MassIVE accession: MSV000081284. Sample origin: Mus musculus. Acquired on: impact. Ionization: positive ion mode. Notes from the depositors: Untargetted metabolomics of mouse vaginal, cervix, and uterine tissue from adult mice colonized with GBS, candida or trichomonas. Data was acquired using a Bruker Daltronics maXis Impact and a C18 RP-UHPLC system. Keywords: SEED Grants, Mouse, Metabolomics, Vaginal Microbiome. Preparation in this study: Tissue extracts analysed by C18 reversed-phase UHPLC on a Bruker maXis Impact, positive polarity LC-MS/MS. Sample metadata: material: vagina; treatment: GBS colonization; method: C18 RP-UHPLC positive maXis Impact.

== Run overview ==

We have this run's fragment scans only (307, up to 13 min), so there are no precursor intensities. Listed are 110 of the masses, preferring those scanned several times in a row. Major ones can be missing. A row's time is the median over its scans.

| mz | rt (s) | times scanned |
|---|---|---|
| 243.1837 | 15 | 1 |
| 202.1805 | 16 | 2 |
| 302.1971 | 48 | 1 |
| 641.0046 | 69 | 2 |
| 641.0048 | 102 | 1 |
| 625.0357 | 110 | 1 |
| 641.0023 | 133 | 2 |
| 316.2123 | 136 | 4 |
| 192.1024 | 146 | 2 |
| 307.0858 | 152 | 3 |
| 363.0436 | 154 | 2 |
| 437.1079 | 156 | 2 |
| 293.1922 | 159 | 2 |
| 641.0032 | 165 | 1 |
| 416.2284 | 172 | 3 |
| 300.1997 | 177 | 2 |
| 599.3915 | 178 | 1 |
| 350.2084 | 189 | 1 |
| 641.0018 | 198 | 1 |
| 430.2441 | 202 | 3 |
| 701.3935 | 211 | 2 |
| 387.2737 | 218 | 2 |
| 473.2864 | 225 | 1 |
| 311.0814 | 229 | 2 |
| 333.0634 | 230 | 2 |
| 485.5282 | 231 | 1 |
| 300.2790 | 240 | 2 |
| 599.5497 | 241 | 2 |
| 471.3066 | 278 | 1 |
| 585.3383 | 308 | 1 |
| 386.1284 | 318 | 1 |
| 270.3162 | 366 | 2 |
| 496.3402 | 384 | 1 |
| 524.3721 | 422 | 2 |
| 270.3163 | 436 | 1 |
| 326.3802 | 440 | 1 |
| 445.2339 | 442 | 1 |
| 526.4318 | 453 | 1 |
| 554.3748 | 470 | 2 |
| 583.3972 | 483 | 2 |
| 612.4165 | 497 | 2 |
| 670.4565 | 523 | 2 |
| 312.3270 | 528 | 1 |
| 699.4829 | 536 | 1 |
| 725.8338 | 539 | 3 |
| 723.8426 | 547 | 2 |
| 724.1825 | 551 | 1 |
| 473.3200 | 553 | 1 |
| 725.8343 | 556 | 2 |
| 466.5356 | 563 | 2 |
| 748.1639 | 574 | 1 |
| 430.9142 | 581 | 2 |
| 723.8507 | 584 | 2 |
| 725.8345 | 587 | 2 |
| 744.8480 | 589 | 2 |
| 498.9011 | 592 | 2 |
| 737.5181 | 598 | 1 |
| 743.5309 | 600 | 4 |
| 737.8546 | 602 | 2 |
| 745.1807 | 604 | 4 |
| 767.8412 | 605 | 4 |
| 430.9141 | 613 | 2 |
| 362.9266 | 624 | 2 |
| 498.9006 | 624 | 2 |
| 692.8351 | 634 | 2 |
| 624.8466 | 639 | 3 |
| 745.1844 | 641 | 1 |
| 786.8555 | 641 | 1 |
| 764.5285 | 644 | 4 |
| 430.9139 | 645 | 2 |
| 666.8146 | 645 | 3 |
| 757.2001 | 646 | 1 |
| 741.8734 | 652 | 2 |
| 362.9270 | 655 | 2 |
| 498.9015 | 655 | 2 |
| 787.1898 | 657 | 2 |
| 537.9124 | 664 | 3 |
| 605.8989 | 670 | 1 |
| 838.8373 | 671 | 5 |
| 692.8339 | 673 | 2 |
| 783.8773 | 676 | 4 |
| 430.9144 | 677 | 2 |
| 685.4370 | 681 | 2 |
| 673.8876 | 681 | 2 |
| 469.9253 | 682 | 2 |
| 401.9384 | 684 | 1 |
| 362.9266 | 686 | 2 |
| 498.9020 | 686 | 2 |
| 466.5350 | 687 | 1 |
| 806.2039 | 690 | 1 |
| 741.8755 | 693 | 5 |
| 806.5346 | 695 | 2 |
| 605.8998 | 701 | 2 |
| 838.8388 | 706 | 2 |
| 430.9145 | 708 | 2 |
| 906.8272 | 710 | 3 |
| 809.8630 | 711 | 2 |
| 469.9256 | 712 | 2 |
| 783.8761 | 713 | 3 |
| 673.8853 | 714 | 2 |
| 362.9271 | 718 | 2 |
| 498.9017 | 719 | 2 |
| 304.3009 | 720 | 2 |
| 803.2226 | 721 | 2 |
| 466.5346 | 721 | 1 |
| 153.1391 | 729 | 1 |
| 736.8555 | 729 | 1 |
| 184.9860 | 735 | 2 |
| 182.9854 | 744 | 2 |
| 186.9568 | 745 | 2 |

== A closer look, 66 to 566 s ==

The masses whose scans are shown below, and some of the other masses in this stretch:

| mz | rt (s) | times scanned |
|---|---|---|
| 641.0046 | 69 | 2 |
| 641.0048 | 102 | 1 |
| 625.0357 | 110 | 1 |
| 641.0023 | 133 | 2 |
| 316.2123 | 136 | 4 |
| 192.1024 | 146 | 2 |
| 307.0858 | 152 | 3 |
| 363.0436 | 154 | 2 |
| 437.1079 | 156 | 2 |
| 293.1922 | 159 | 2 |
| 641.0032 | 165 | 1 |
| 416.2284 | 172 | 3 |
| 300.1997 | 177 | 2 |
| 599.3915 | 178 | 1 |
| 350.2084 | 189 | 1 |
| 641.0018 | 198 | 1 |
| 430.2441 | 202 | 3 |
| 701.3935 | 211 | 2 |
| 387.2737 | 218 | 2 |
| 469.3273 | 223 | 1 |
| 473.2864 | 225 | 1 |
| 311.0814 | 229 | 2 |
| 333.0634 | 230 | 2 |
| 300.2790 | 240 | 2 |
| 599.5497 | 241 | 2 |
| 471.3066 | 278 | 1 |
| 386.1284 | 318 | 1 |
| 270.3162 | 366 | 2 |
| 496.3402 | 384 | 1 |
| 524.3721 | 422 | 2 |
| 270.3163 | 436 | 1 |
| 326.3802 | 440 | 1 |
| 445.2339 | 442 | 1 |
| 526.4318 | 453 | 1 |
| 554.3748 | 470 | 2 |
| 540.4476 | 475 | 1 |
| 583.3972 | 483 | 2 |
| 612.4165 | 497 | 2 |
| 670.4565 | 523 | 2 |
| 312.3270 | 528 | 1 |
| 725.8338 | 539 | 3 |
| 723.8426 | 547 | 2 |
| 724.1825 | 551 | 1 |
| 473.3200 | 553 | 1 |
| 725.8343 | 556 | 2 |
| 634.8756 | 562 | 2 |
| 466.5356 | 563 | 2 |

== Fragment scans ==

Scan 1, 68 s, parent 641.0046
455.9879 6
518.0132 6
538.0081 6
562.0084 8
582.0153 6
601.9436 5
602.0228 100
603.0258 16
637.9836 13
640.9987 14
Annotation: Reads as inorganic or metal-containing ion. This scan alone may not settle the call.

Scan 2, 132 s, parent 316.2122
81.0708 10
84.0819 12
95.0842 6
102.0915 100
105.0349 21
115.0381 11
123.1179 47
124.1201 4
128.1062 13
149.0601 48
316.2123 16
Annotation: Likely formula C16H29NO5 ([M+H]+, ion C16H30NO5+).
Fragment ions:
- 316.2123 = precursor
- 149.0601 = C9H9O2+
- 128.1062 = C7H14NO+ (C9H16O4 lost)
- 123.1179 = C9H15+ (C7H15NO5 lost)
- 115.0381 = C5H7O3+
- 102.0915 = C5H12NO+
- 84.0819 = C5H10N+
- 81.0708 = C6H9+
Chance of each structure for C16H29NO5 [M+H]+:
- COC(=O)CCC(=O)OCCN1C(C)(C)CC(O)CC1(C)C (0.21)
- COC(=O)CCC(=O)OC1CC(C)(C)N(CCO)C(C)(C)C1 (in silico) (0.06)
- not listed (0.73)

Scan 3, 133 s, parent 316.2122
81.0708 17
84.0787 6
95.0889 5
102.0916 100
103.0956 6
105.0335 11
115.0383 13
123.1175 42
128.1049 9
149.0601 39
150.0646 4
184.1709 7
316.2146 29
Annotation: Likely formula C16H29NO5 ([M+H]+, ion C16H30NO5+). Likely class: Fatty Acyls.
Fragment ions:
- 316.2146 = precursor
- 184.1709 = C11H22NO+ (C5H8O4 lost)
- 149.0601 = C9H9O2+
- 123.1175 = C9H15+ (C7H15NO5 lost)
- 115.0383 = C5H7O3+
- 105.0335 = C7H5O+
- 102.0916 = C5H12NO+
- 81.0708 = C6H9+
Chance of each structure for C16H29NO5 [M+H]+:
- COC(=O)CCC(=O)OCCN1C(C)(C)CC(O)CC1(C)C (0.21)
- COC(=O)CCC(=O)OC1CC(C)(C)N(CCO)C(C)(C)C1 (in silico) (0.06)
- not listed (0.73)

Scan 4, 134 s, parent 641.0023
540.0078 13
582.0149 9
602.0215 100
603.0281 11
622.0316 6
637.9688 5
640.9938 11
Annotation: Reads as inorganic or metal-containing ion. This scan alone may not settle the call.

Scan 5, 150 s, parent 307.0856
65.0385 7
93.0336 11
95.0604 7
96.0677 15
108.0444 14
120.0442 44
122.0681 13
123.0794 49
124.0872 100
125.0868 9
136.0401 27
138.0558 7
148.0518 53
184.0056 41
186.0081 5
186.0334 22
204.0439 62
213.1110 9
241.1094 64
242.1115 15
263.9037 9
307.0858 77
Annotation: Likely Cc1cc(C)nc(NS(=O)(=O)c2ccc(NC=O)cc2)n1 (C13H14N4O3S, [M+H]+). Likely class: Benzene and substituted derivatives.
Fragment ions:
- 307.0858 = precursor
- 241.1094 = C13H13N4O+ (H2O2S lost)
- 204.0439 = C6H10N3O3S+ (C7H5N lost)
- 186.0334 = C6H8N3O2S+ (piece *S(=O)(=O)Nc1nc(C)cc(C)n1)
- 184.0056 = C7H6NO3S+ (piece *S(=O)(=O)c1ccc(NC=O)cc1)
- 138.0558 = C7H8NO2+ (C6H7N3OS lost)
- 136.0401 = C7H6NO2+ (C6H9N3OS lost)
- 124.0872 = C6H10N3+ (piece *Nc1nc(C)cc(C)n1)
- 123.0794 = C6H9N3+•
- 120.0442 = C7H6NO+ (piece *c1ccc(NC=O)cc1)
- 108.0444 = C6H6NO+ (C7H9N3O2S lost)
- 95.0604 = C5H7N2+
- 93.0336 = C6H5O+
- 65.0385 = C5H5+
Chance of each structure for C13H14N4O3S [M+H]+:
- Cc1cc(C)nc(NS(=O)(=O)c2ccc(NC=O)cc2)n1 (0.72)
- not listed (0.28)

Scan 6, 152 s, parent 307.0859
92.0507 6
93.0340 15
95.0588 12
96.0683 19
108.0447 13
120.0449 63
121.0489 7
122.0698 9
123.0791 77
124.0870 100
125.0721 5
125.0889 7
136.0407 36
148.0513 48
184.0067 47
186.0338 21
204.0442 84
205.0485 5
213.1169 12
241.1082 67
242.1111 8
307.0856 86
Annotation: Likely Cc1cc(C)nc(NS(=O)(=O)c2ccc(NC=O)cc2)n1 (C13H14N4O3S, [M+H]+).
Fragment ions:
- 307.0856 = precursor
- 241.1082 = C13H13N4O+ (H2O2S lost)
- 204.0442 = C6H10N3O3S+ (C7H5N lost)
- 186.0338 = C6H8N3O2S+ (piece *S(=O)(=O)Nc1nc(C)cc(C)n1)
- 184.0067 = C7H6NO3S+ (piece *S(=O)(=O)c1ccc(NC=O)cc1)
- 148.0513 = C7H6N3O+ (C6H9NO2S lost)
- 125.0721 = C6H9N2O+ (C7H6N2O2S lost)
- 124.0870 = C6H10N3+ (piece *Nc1nc(C)cc(C)n1)
- 123.0791 = C6H9N3+•
- 120.0449 = C7H6NO+ (piece *c1ccc(NC=O)cc1)
- 108.0447 = C6H6NO+ (C7H9N3O2S lost)
- 93.0340 = C6H5O+
- 92.0507 = C6H6N+
Chance of each structure for C13H14N4O3S [M+H]+:
- Cc1cc(C)nc(NS(=O)(=O)c2ccc(NC=O)cc2)n1 (0.73)
- not listed (0.27)

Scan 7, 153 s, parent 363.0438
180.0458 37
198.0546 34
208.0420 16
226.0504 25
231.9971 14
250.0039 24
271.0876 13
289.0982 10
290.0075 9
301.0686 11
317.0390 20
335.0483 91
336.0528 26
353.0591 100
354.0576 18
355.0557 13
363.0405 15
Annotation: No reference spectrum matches. No confident formula. Mass differences fit CO to 335.0483, CH2O2 to 317.0390.

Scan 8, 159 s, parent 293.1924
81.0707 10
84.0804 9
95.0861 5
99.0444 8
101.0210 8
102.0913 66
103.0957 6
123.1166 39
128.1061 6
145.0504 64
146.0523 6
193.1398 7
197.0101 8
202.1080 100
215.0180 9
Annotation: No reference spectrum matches. No confident formula. Low-mass fragments fit 123.1166 C9H15+, 95.0861 C7H11+, 84.0804 C5H10N+, 81.0707 C6H9+.

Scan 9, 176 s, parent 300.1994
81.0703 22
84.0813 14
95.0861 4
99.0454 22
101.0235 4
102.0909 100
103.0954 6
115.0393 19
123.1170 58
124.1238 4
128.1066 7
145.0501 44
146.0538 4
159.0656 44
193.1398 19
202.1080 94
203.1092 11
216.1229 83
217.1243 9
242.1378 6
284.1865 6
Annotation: Probably not a sample metabolite as such: magnesium adduct ion, MgC12H31NO4Na+.

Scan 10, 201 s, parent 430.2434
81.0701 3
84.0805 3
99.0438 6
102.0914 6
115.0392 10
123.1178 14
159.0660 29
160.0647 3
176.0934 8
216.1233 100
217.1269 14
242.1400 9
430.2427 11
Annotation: Likely COC(=O)CCC(=O)OCCN1C(C)(C)CC(OC(=O)CCC(=O)OC)CC1(C)C (C21H35NO8, [M+H]+).
Fragment ions:
- 430.2427 = precursor
- 242.1400 = C12H20NO4+ (C9H16O4 lost)
- 216.1233 = C10H18NO4+
- 159.0660 = C7H11O4+ (piece *CCOC(=O)CCC(=O)OC)
- 123.1178 = C9H15+
- 115.0392 = C5H7O3+ (piece *C(=O)CCC(=O)OC)
- 102.0914 = C5H12NO+
- 99.0438 = C5H7O2+
Chance of each structure for C21H35NO8 [M+H]+:
- COC(=O)CCC(=O)OCCN1C(C)(C)CC(OC(=O)CCC(=O)OC)CC1(C)C (0.78)
- not listed (0.22)

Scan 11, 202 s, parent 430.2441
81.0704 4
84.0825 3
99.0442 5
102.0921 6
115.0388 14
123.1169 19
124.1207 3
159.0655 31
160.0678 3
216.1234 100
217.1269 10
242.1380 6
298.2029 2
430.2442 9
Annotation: Likely COC(=O)CCC(=O)OCCN1C(C)(C)CC(OC(=O)CCC(=O)OC)CC1(C)C (C21H35NO8, [M+H]+).
Fragment ions:
- 430.2442 = precursor
- 242.1380 = C12H20NO4+ (C9H16O4 lost)
- 216.1234 = C10H18NO4+
- 159.0655 = C7H11O4+ (piece *CCOC(=O)CCC(=O)OC)
- 123.1169 = C9H15+
- 115.0388 = C5H7O3+ (piece *C(=O)CCC(=O)OC)
- 102.0921 = C5H12NO+
- 99.0442 = C5H7O2+
- 81.0704 = C6H9+
Chance of each structure for C21H35NO8 [M+H]+:
- COC(=O)CCC(=O)OCCN1C(C)(C)CC(OC(=O)CCC(=O)OC)CC1(C)C (0.78)
- not listed (0.22)

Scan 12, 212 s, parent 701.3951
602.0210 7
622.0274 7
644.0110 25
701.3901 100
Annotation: Ion formula probably C30H62NaO16+. This ion alone may not settle the call.

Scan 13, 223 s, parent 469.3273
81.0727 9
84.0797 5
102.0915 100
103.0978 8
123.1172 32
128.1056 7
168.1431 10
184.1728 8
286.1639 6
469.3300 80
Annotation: Ion formula probably C25H45N2O6+.
Fragment ions:
- 469.3300 = precursor
- 286.1639 = C14H24NO5+ (C11H21NO lost)
- 123.1172 = C9H15+
- 102.0915 = C5H12NO+

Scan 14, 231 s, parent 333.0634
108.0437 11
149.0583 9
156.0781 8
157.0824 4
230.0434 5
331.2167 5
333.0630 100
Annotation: Tentatively Sulfadimethoxine, COc1cc(NS(=O)(=O)c2ccc(N)cc2)nc(OC)n1 (C12H14N4O4S, [M+Na]+). This scan alone may not settle the call.
Fragment ions:
- 333.0630 = precursor
- 230.0434 = C10H9NNaO4+ (C2H5N3S lost)
- 108.0437 = C6H6NO+
Chance of each structure for C12H14N4O4S [M+Na]+:
- Sulfadimethoxine, COc1cc(NS(=O)(=O)c2ccc(N)cc2)nc(OC)n1 (0.60)
- Sulfadoxine, COc1ncnc(NS(=O)(=O)c2ccc(N)cc2)c1OC (0.11)
- sulphamoprine, COc1cc(OC)nc(NS(=O)(=O)c2ccc(N)cc2)n1 (0.03)
- not listed (0.26)

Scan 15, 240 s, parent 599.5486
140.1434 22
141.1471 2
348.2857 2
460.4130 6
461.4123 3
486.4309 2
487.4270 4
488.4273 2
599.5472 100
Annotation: Likely formula C35H66N8 ([M+H]+, ion C35H67N8+).
Fragment ions:
- 599.5472 = precursor
- 487.4270 = C27H51N8+ (C8H16 lost)
- 486.4309 = C28H52N7+ (C7H15N lost)
- 460.4130 = C26H50N7+ (C9H17N lost)
- 348.2857 = C18H34N7+
- 140.1434 = C9H18N+
Chance of each structure for C35H66N8 [M+H]+:
- CC(C)(C)CC(C)(C)Nc1nc2nc(n1)N(C1CC(C)(C)NC(C)(C)C1)CCCCCCN2C1CC(C)(C)NC(C)(C)C1 (0.25)
- Cc1nc(NC2CCCCC2)nc(N(CCCCCCN(C)C2CC(C)(C)NC(C)(C)C2)C2CC(C)(C)NC(C)(C)C2)n1 (0.06)
- not listed (0.69)

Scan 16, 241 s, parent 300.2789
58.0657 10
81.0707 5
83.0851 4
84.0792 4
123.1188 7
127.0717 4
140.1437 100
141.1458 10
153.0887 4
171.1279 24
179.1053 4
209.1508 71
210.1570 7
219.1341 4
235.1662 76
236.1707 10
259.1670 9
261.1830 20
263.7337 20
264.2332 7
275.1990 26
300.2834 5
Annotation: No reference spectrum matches. No confident formula. Low-mass fragments fit 58.0657 C3H8N+.

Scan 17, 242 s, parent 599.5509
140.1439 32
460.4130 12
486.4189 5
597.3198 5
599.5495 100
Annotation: Tentatively Cc1nc(NC2CCCCC2)nc(N(CCCCCCN(C)C2CC(C)(C)NC(C)(C)C2)C2CC(C)(C)NC(C)(C)C2)n1 or a related isomer (C35H66N8, [M+H]+).
Fragment ions:
- 599.5495 = precursor
- 486.4189 = C27H50N8+•
- 460.4130 = C26H50N7+ (C9H17N lost)
- 140.1439 = C9H18N+
Chance of each structure for C35H66N8 [M+H]+:
- Cc1nc(NC2CCCCC2)nc(N(CCCCCCN(C)C2CC(C)(C)NC(C)(C)C2)C2CC(C)(C)NC(C)(C)C2)n1 (0.28)
- CCCCN(c1nc(NC2CCCCC2)nc(N(CCCC)C2CC(C)(C)NC(C)(C)C2)n1)C1CC(C)(C)NC(C)(C)C1 (0.21)
- not listed (0.51)

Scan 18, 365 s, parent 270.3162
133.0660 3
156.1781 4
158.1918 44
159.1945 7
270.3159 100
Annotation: Ion formula probably C18H40N+. This scan alone may not settle the call.

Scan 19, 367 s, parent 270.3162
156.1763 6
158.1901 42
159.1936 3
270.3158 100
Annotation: Likely Dimethyldioctylammonium, CCCCCCCC[N+](C)(C)CCCCCCCC (C18H40N, [M]+).
Fragment ions:
- 270.3158 = precursor
- 158.1901 = C10H24N+ (C8H16 lost)
Chance of each structure for C18H40N [M]+:
- Dimethyldioctylammonium, CCCCCCCC[N+](C)(C)CCCCCCCC (0.83)
- not listed (0.17)

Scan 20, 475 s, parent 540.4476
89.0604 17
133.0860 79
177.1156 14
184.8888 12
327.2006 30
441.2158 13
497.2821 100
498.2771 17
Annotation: Ion formula probably C28H62NO8+. Much of the strong signal is not assigned to this ion.

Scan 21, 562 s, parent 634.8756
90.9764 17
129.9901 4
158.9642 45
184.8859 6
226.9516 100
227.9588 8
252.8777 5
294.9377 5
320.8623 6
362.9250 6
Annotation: Reads as salt cluster ion.

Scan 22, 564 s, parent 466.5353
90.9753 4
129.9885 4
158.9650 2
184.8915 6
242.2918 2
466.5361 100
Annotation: Reads as inorganic or metal-containing ion.

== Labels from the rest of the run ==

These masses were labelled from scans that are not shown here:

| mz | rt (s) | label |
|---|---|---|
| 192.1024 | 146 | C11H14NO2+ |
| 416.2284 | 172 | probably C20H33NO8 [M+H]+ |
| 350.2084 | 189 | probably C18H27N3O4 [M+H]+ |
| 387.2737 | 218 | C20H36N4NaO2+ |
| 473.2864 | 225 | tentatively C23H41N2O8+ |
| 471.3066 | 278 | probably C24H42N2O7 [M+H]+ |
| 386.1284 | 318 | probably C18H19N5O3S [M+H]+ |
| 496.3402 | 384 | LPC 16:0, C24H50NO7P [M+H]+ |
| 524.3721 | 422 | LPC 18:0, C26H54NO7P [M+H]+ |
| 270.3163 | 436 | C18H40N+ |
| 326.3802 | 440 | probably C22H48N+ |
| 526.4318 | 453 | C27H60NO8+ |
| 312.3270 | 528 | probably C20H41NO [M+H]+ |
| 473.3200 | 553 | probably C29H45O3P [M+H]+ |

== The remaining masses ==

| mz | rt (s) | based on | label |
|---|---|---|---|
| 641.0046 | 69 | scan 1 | probably an inorganic or metal-containing ion |
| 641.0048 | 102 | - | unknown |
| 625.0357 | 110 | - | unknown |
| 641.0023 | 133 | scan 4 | probably an inorganic or metal-containing ion |
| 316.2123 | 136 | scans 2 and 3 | probably C16H29NO5 [M+H]+ |
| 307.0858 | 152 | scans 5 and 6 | likely Cc1cc(C)nc(NS(=O)(=O)c2ccc(NC=O)cc2)n1, C13H14N4O3S [M+H]+ |
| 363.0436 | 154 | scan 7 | unknown |
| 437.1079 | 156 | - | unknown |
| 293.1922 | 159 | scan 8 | unknown |
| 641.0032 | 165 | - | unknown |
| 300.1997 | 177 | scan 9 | probably a magnesium adduct ion |
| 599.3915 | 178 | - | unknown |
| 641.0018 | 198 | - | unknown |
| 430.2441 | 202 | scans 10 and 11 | likely COC(=O)CCC(=O)OCCN1C(C)(C)CC(OC(=O)CCC(=O)OC)CC1(C)C, C21H35NO8 [M+H]+, usually a lab contaminant |
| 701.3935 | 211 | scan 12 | tentatively C30H62NaO16+ |
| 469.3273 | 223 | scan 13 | tentatively C25H45N2O6+ |
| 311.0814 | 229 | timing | probably [M+H]+ of the molecule that gives 333.0634 (tentatively Sulfadimethoxine), often an added standard |
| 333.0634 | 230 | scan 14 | tentatively Sulfadimethoxine, C12H14N4O4S [M+Na]+, often an added standard |
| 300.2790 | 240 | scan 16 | unknown |
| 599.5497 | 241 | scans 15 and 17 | tentatively Cc1nc(NC2CCCCC2)nc(N(CCCCCCN(C)C2CC(C)(C)NC(C)(C)C2)C2CC(C)(C)NC(C)(C)C2)n1 or an isomer, C35H66N8 [M+H]+, usually a lab contaminant |
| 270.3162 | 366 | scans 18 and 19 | likely Dimethyldioctylammonium, C18H40N [M]+, usually a lab contaminant |
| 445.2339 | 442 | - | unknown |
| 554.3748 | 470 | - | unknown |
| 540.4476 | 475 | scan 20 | tentatively C28H62NO8+ (the spectrum may be mixed) |
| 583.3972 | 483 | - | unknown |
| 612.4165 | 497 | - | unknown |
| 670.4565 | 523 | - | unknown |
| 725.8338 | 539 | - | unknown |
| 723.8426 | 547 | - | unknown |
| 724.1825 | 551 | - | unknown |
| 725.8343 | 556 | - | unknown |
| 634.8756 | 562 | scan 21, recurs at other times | probably a salt cluster ion (perhaps background, or a peak's tail) |
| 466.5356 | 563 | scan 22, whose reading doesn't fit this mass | unknown |

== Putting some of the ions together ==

- At 230 s, 2 masses probably come from one molecule, tentatively Sulfadimethoxine (C12H14N4O4S), often an added standard: 333.0634 [M+Na]+ and 311.0814 [M+H]+.